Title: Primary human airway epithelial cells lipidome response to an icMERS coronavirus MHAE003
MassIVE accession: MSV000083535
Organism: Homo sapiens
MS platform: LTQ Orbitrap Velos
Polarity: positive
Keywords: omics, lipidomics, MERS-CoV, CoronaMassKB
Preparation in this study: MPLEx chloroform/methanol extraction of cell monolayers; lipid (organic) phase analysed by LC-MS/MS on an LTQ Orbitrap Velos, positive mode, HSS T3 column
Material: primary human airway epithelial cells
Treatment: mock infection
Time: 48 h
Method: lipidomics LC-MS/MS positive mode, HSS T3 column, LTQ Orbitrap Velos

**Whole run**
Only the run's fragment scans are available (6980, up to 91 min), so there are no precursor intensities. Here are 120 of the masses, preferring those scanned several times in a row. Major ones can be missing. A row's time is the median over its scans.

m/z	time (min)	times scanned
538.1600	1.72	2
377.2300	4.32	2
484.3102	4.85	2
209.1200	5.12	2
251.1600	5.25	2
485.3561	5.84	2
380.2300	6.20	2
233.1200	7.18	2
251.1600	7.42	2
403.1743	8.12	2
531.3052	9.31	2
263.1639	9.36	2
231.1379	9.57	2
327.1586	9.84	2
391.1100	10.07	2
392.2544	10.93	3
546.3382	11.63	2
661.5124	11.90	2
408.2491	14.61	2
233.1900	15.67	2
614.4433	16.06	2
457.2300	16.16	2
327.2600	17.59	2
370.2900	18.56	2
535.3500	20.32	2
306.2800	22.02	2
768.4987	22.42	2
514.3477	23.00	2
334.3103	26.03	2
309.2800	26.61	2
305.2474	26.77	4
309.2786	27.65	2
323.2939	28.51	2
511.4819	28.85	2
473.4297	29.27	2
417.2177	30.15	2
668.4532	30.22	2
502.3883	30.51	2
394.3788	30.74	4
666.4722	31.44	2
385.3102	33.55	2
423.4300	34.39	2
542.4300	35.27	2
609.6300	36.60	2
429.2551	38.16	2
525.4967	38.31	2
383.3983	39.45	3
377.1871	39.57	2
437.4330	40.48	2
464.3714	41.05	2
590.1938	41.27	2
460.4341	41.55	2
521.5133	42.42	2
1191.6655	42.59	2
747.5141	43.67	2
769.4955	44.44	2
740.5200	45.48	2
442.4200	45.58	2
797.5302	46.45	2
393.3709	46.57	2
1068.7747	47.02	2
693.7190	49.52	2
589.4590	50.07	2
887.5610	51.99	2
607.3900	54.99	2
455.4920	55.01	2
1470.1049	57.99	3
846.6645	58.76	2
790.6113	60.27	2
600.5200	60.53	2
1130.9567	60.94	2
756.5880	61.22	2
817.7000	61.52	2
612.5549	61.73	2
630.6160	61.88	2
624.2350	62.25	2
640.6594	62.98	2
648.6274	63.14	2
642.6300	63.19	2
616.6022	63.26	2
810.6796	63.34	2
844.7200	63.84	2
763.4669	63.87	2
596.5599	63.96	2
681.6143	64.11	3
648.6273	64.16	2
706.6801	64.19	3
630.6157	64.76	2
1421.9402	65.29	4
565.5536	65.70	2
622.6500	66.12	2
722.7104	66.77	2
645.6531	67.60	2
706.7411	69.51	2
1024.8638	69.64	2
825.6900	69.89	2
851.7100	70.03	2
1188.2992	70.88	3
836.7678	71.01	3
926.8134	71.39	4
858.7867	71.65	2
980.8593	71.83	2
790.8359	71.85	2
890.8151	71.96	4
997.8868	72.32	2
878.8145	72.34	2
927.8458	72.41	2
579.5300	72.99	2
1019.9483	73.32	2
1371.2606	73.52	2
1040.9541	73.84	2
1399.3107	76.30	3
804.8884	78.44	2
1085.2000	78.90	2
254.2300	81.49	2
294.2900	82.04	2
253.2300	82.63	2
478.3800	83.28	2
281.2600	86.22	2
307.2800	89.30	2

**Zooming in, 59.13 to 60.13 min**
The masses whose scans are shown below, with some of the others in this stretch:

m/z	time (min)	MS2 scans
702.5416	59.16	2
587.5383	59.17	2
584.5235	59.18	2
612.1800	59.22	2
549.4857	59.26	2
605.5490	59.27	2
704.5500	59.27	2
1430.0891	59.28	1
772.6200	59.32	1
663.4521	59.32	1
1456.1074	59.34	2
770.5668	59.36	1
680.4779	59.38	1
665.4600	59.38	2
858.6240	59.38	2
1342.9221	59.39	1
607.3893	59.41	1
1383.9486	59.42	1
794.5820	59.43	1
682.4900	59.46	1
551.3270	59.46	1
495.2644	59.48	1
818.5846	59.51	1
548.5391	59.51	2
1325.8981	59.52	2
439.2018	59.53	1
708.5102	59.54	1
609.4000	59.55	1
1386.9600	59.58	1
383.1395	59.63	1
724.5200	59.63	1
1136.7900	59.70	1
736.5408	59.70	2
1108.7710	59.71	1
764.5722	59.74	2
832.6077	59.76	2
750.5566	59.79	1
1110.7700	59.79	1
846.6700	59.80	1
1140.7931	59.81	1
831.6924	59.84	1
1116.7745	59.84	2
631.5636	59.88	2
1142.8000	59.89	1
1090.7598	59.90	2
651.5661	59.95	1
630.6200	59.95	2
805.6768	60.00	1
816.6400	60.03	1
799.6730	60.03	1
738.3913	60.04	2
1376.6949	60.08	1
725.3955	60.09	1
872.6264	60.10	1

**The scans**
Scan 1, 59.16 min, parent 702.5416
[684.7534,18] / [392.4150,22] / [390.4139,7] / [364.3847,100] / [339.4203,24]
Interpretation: Best ion formula, uncertain: C39H77NO7P+. A better scan would help confirm this. Much of the strong signal is not assigned to this ion.

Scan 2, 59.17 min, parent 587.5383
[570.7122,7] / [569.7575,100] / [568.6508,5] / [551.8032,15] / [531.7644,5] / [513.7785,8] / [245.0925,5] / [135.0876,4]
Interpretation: Best ion formula, uncertain: C39H71O3+. A better scan would help confirm this. Much of the strong signal is not assigned to this ion.

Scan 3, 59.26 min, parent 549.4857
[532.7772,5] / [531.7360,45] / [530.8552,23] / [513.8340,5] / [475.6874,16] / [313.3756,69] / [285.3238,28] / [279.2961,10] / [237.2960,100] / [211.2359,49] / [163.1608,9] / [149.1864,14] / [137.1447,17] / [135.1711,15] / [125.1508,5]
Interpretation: Ion formula C35H65O4+; adduct and structure open. A better scan would help confirm this.

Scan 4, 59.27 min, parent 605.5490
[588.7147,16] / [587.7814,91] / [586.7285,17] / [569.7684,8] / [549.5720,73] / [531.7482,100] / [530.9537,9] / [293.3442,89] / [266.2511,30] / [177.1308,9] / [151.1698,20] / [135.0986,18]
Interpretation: Ion formula C39H73O4+; adduct and structure open. A better scan would help confirm this.

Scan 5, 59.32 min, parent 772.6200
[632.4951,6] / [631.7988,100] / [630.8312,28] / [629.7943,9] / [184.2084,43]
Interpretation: Best ion formula, uncertain: C44H87NO7P+. Much of the strong signal is not assigned to this ion.

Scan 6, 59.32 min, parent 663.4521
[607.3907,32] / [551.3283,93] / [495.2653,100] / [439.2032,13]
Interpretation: Likely Tris(2,4-di-tert-butylphenyl)phosphate, CC(C)(C)c1ccc(OP(=O)(Oc2ccc(C(C)(C)C)cc2C(C)(C)C)Oc2ccc(C(C)(C)C)cc2C(C)(C)C)c(C(C)(C)C)c1 (C42H63O4P, [M+H]+). Estimated probability 0.80.
Fragment ions:
  439.2032 C26H32O4P+
  495.2653 C30H40O4P+
  551.3283 C34H48O4P+
  607.3907 C38H56O4P+
Possible structures for C42H63O4P [M+H]+ (probability):
  0.80 Tris(2,4-di-tert-butylphenyl)phosphate, CC(C)(C)c1ccc(OP(=O)(Oc2ccc(C(C)(C)C)cc2C(C)(C)C)Oc2ccc(C(C)(C)C)cc2C(C)(C)C)c(C(C)(C)C)c1
  0.04 tris(3,5-ditert-butylphenyl) phosphate, CC(C)(C)c1cc(OP(=O)(Oc2cc(C(C)(C)C)cc(C(C)(C)C)c2)Oc2cc(C(C)(C)C)cc(C(C)(C)C)c2)cc(C(C)(C)C)c1
  0.16 something else

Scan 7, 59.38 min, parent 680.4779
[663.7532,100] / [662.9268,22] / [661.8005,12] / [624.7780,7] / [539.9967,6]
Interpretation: Best ion formula, uncertain: C42H67NO4P+. This ion alone may not settle the call. Much of the strong signal is not assigned to this ion.

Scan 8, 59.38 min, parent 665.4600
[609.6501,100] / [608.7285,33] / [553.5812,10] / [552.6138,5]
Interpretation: Best ion formula, uncertain: C42H64O4P+. What was isolated is the M+2 isotope of that ion.

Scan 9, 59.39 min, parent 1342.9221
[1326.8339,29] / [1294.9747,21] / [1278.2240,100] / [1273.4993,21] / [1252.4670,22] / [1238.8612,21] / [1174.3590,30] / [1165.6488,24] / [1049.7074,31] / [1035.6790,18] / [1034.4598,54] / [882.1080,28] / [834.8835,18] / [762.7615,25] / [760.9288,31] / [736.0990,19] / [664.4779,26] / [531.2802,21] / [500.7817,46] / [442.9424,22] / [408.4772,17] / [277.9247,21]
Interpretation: Best ion formula, uncertain: C84H130NO8P2+. This ion alone may not settle the call. Much of the strong signal is not assigned to this ion.

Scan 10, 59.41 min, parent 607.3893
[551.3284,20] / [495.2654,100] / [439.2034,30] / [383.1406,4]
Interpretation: Likely formula C38H55O4P ([M+H]+, ion C38H56O4P+). Estimated probability 0.88. Likely class: Organic phosphoric acids and derivatives.
Fragment ions:
  383.1406 C22H24O4P+
  439.2034 C26H32O4P+
  495.2654 C30H40O4P+
  551.3284 C34H48O4P+
Possible structures for C38H55O4P [M+H]+ (probability):
  0.16 CC(C)(C)c1ccc(OP(=O)(Oc2ccc(C(C)(C)C)cc2C(C)(C)C)Oc2ccc(C(C)(C)C)cc2C(C)(C)C)cc1 (in silico)
  0.04 (2-tert-butylphenyl) bis(2,4-ditert-butylphenyl) phosphate, CC(C)(C)c1ccc(OP(=O)(Oc2ccccc2C(C)(C)C)Oc2ccc(C(C)(C)C)cc2C(C)(C)C)c(C(C)(C)C)c1
  0.80 something else

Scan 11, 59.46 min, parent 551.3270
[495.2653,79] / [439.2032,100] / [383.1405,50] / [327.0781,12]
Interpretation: [M+H]+ of C34H47O4P; a weak lead is bis(2,4-ditert-butylphenyl) phenyl phosphate, CC(C)(C)c1ccc(OP(=O)(Oc2ccccc2)Oc2ccc(C(C)(C)C)cc2C(C)(C)C)c(C(C)(C)C)c1 or something close to it. Estimated probability 0.52.
Fragment ions:
  327.0781 C18H16O4P+
  383.1405 C22H24O4P+
  439.2032 C26H32O4P+
  495.2653 C30H40O4P+
Possible structures for C34H47O4P [M+H]+ (probability):
  0.34 bis(2,4-ditert-butylphenyl) phenyl phosphate, CC(C)(C)c1ccc(OP(=O)(Oc2ccccc2)Oc2ccc(C(C)(C)C)cc2C(C)(C)C)c(C(C)(C)C)c1
  0.66 something else

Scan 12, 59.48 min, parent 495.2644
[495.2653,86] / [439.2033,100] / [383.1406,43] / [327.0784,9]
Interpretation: Tentatively tris(4-tert-butylphenyl) phosphate, CC(C)(C)c1ccc(OP(=O)(Oc2ccc(C(C)(C)C)cc2)Oc2ccc(C(C)(C)C)cc2)cc1 (C30H39O4P, [M+H]+). Estimated probability 0.53.
Fragment ions:
  327.0784 C18H16O4P+
  383.1406 C22H24O4P+
  439.2033 C26H32O4P+
  495.2653 C30H40O4P+ precursor
Possible structures for C30H39O4P [M+H]+ (probability):
  0.53 tris(4-tert-butylphenyl) phosphate, CC(C)(C)c1ccc(OP(=O)(Oc2ccc(C(C)(C)C)cc2)Oc2ccc(C(C)(C)C)cc2)cc1
  0.09 Tris(tert-butylphenyl) phosphate, CC(C)(C)c1ccccc1OP(=O)(Oc1ccccc1C(C)(C)C)Oc1ccccc1C(C)(C)C
  0.06 tris[4-(2-methylpropyl)phenyl] phosphate, CC(C)Cc1ccc(OP(=O)(Oc2ccc(CC(C)C)cc2)Oc2ccc(CC(C)C)cc2)cc1
  0.32 something else

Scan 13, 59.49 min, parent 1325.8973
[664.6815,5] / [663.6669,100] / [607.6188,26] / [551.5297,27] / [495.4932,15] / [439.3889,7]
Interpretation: Best ion formula, uncertain: C84H127O8P2+. This ion alone may not settle the call. Much of the strong signal is not assigned to this ion.

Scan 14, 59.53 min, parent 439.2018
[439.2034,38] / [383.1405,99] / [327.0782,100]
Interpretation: Likely formula C26H31O4P ([M+H]+, ion C26H32O4P+). Estimated probability 0.78.
Fragment ions:
  327.0782 C18H16O4P+
  383.1405 C22H24O4P+
  439.2034 C26H32O4P+ precursor

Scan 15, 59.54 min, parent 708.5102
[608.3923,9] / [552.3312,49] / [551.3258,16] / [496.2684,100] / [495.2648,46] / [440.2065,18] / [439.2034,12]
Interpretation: Candidate ion formulas, none certain: C37H76NO7P2+, score 0.08.

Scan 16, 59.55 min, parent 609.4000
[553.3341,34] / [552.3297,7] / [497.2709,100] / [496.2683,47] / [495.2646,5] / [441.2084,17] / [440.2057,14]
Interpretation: Best ion formula, uncertain: C38H56O4P+. What was isolated is the M+2 isotope of that ion.

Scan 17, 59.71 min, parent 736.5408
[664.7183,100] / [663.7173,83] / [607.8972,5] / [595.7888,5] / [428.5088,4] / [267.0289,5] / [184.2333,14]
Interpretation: Best ion formula, uncertain: C51H71NNaO+. A better scan would help confirm this. Much of the strong signal is not assigned to this ion.

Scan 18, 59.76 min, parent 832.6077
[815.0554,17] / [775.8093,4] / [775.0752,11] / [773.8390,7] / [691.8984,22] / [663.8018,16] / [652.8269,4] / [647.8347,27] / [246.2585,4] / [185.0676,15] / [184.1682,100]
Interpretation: Likely the lipid PS 39:1 (C45H86NO10P, [M+H]+). A better scan would help confirm this. Estimated probability 0.71.
Fragment ions:
  184.1682 C11H22NO+
  185.0676 C8H11NO4+•

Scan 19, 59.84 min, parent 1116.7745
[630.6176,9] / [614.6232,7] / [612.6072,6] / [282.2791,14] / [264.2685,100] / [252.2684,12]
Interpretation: [M+H-H2O]+ of C60H111NO18; a weak lead is iGb3Cer d18:1/24:1, CCCCCCCCC=CCCCCCCCCCCCCCC(=O)NC(COC1OC(CO)C(OC2OC(CO)C(O)C(OC3OC(CO)C(O)C(O)C3O)C2O)C(O)C1O)C(O)C=CCCCCCCCCCCCCC or something close to it. Estimated probability 0.51. Likely class: Sphingolipids.
Fragment ions:
  252.2684 C17H34N+
  264.2685 C18H34N+
  282.2791 C18H36NO+
  614.6232 C42H80NO+
  630.6176 C42H80NO2+

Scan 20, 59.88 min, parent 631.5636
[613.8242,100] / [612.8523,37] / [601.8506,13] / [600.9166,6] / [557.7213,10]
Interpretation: Reads as inorganic or metal-containing ion. A better scan would help confirm this. Estimated probability 0.77.

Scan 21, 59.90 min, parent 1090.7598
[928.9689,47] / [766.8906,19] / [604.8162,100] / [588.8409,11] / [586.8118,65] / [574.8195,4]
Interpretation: Ion formula C58H108NO17+; adduct and structure open. A better scan would help confirm this. Much of the strong signal is not assigned to this ion.

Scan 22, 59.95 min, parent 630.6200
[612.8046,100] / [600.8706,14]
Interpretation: Ion formula C42H80NO2+; adduct and structure open. A better scan would help confirm this. Much of the strong signal is not assigned to this ion.

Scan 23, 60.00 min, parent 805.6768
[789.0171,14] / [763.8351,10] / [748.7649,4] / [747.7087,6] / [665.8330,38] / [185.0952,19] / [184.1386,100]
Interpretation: Best ion formula, uncertain: C45H94N2O7P+. A better scan would help confirm this. Estimated probability 0.75.
Fragment ions:
  185.0952 C13H13O+

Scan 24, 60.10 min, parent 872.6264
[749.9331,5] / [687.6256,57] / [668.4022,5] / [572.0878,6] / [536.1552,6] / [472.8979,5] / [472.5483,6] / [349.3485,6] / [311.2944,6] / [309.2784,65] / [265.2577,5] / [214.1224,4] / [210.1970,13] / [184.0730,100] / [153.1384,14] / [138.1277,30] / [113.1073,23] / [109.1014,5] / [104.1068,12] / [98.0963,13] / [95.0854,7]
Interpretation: Likely the lipid PS 42:2 (C48H90NO10P, [M+H]+). Estimated probability 0.75.
Fragment ions:
  95.0854 C7H11+
  98.0963 C6H12N+
  104.1068 C5H14NO+
  109.1014 C8H13+
  138.1277 C9H16N+
  184.0730 C5H15NO4P+
  214.1224 C14H16NO+
  309.2784 C20H37O2+
  311.2944 C20H39O2+
  349.3485 C24H45O+

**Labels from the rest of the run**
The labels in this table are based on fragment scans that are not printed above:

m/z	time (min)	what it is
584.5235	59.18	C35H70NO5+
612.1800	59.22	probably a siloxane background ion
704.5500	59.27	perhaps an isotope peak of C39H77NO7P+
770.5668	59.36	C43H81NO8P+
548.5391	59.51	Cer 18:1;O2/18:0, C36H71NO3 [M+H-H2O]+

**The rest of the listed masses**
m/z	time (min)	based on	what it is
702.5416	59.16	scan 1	tentatively C39H77NO7P+ (the spectrum may be mixed)
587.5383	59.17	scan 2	tentatively C39H71O3+ (the spectrum may be mixed)
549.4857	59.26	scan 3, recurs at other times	probably C35H65O4+ (perhaps background, or a peak's tail)
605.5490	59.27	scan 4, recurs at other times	probably C39H73O4+ (perhaps background, or a peak's tail)
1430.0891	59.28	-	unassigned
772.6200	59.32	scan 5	tentatively C44H87NO7P+ (the spectrum may be mixed)
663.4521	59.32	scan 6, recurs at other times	likely Tris(2,4-di-tert-butylphenyl)phosphate, C42H63O4P [M+H]+, usually a lab contaminant (perhaps background, or a peak's tail)
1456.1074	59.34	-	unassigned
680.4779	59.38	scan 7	tentatively C42H67NO4P+ (the spectrum may be mixed)
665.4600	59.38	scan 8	perhaps an isotope peak of C42H64O4P+
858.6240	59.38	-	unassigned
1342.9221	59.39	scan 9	tentatively C84H130NO8P2+ (the spectrum may be mixed)
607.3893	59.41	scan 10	probably C38H55O4P [M+H]+
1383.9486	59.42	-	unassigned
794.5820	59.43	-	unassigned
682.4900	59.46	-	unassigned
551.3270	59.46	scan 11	tentatively bis(2,4-ditert-butylphenyl) phenyl phosphate or an isomer, C34H47O4P [M+H]+, usually a lab contaminant
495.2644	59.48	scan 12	tentatively tris(4-tert-butylphenyl) phosphate, C30H39O4P [M+H]+, usually a lab contaminant
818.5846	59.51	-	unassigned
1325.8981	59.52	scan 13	tentatively C84H127O8P2+ (the spectrum may be mixed)
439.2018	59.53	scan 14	probably C26H31O4P [M+H]+
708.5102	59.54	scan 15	unassigned
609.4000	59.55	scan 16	perhaps an isotope peak of C38H56O4P+
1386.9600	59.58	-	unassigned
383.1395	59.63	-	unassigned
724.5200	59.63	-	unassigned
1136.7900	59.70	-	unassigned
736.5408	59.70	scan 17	tentatively C51H71NNaO+ (the spectrum may be mixed)
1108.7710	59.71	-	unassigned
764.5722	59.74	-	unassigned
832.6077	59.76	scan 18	likely PS 39:1, C45H86NO10P [M+H]+
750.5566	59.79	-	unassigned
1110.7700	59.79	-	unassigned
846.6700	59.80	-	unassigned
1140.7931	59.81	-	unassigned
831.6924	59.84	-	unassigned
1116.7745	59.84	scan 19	tentatively iGb3Cer d18:1/24:1 or an isomer, C60H111NO18 [M+H-H2O]+
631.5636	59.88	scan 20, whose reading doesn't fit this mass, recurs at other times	unassigned (perhaps background, or a peak's tail)
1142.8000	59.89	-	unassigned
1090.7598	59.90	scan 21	probably C58H108NO17+ (the spectrum may be mixed)
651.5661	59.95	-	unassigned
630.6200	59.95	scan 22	probably C42H80NO2+ (the spectrum may be mixed)
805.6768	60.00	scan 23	tentatively C45H94N2O7P+
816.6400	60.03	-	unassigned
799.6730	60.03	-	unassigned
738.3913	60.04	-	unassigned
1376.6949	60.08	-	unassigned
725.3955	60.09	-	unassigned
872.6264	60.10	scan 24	likely PS 42:2, C48H90NO10P [M+H]+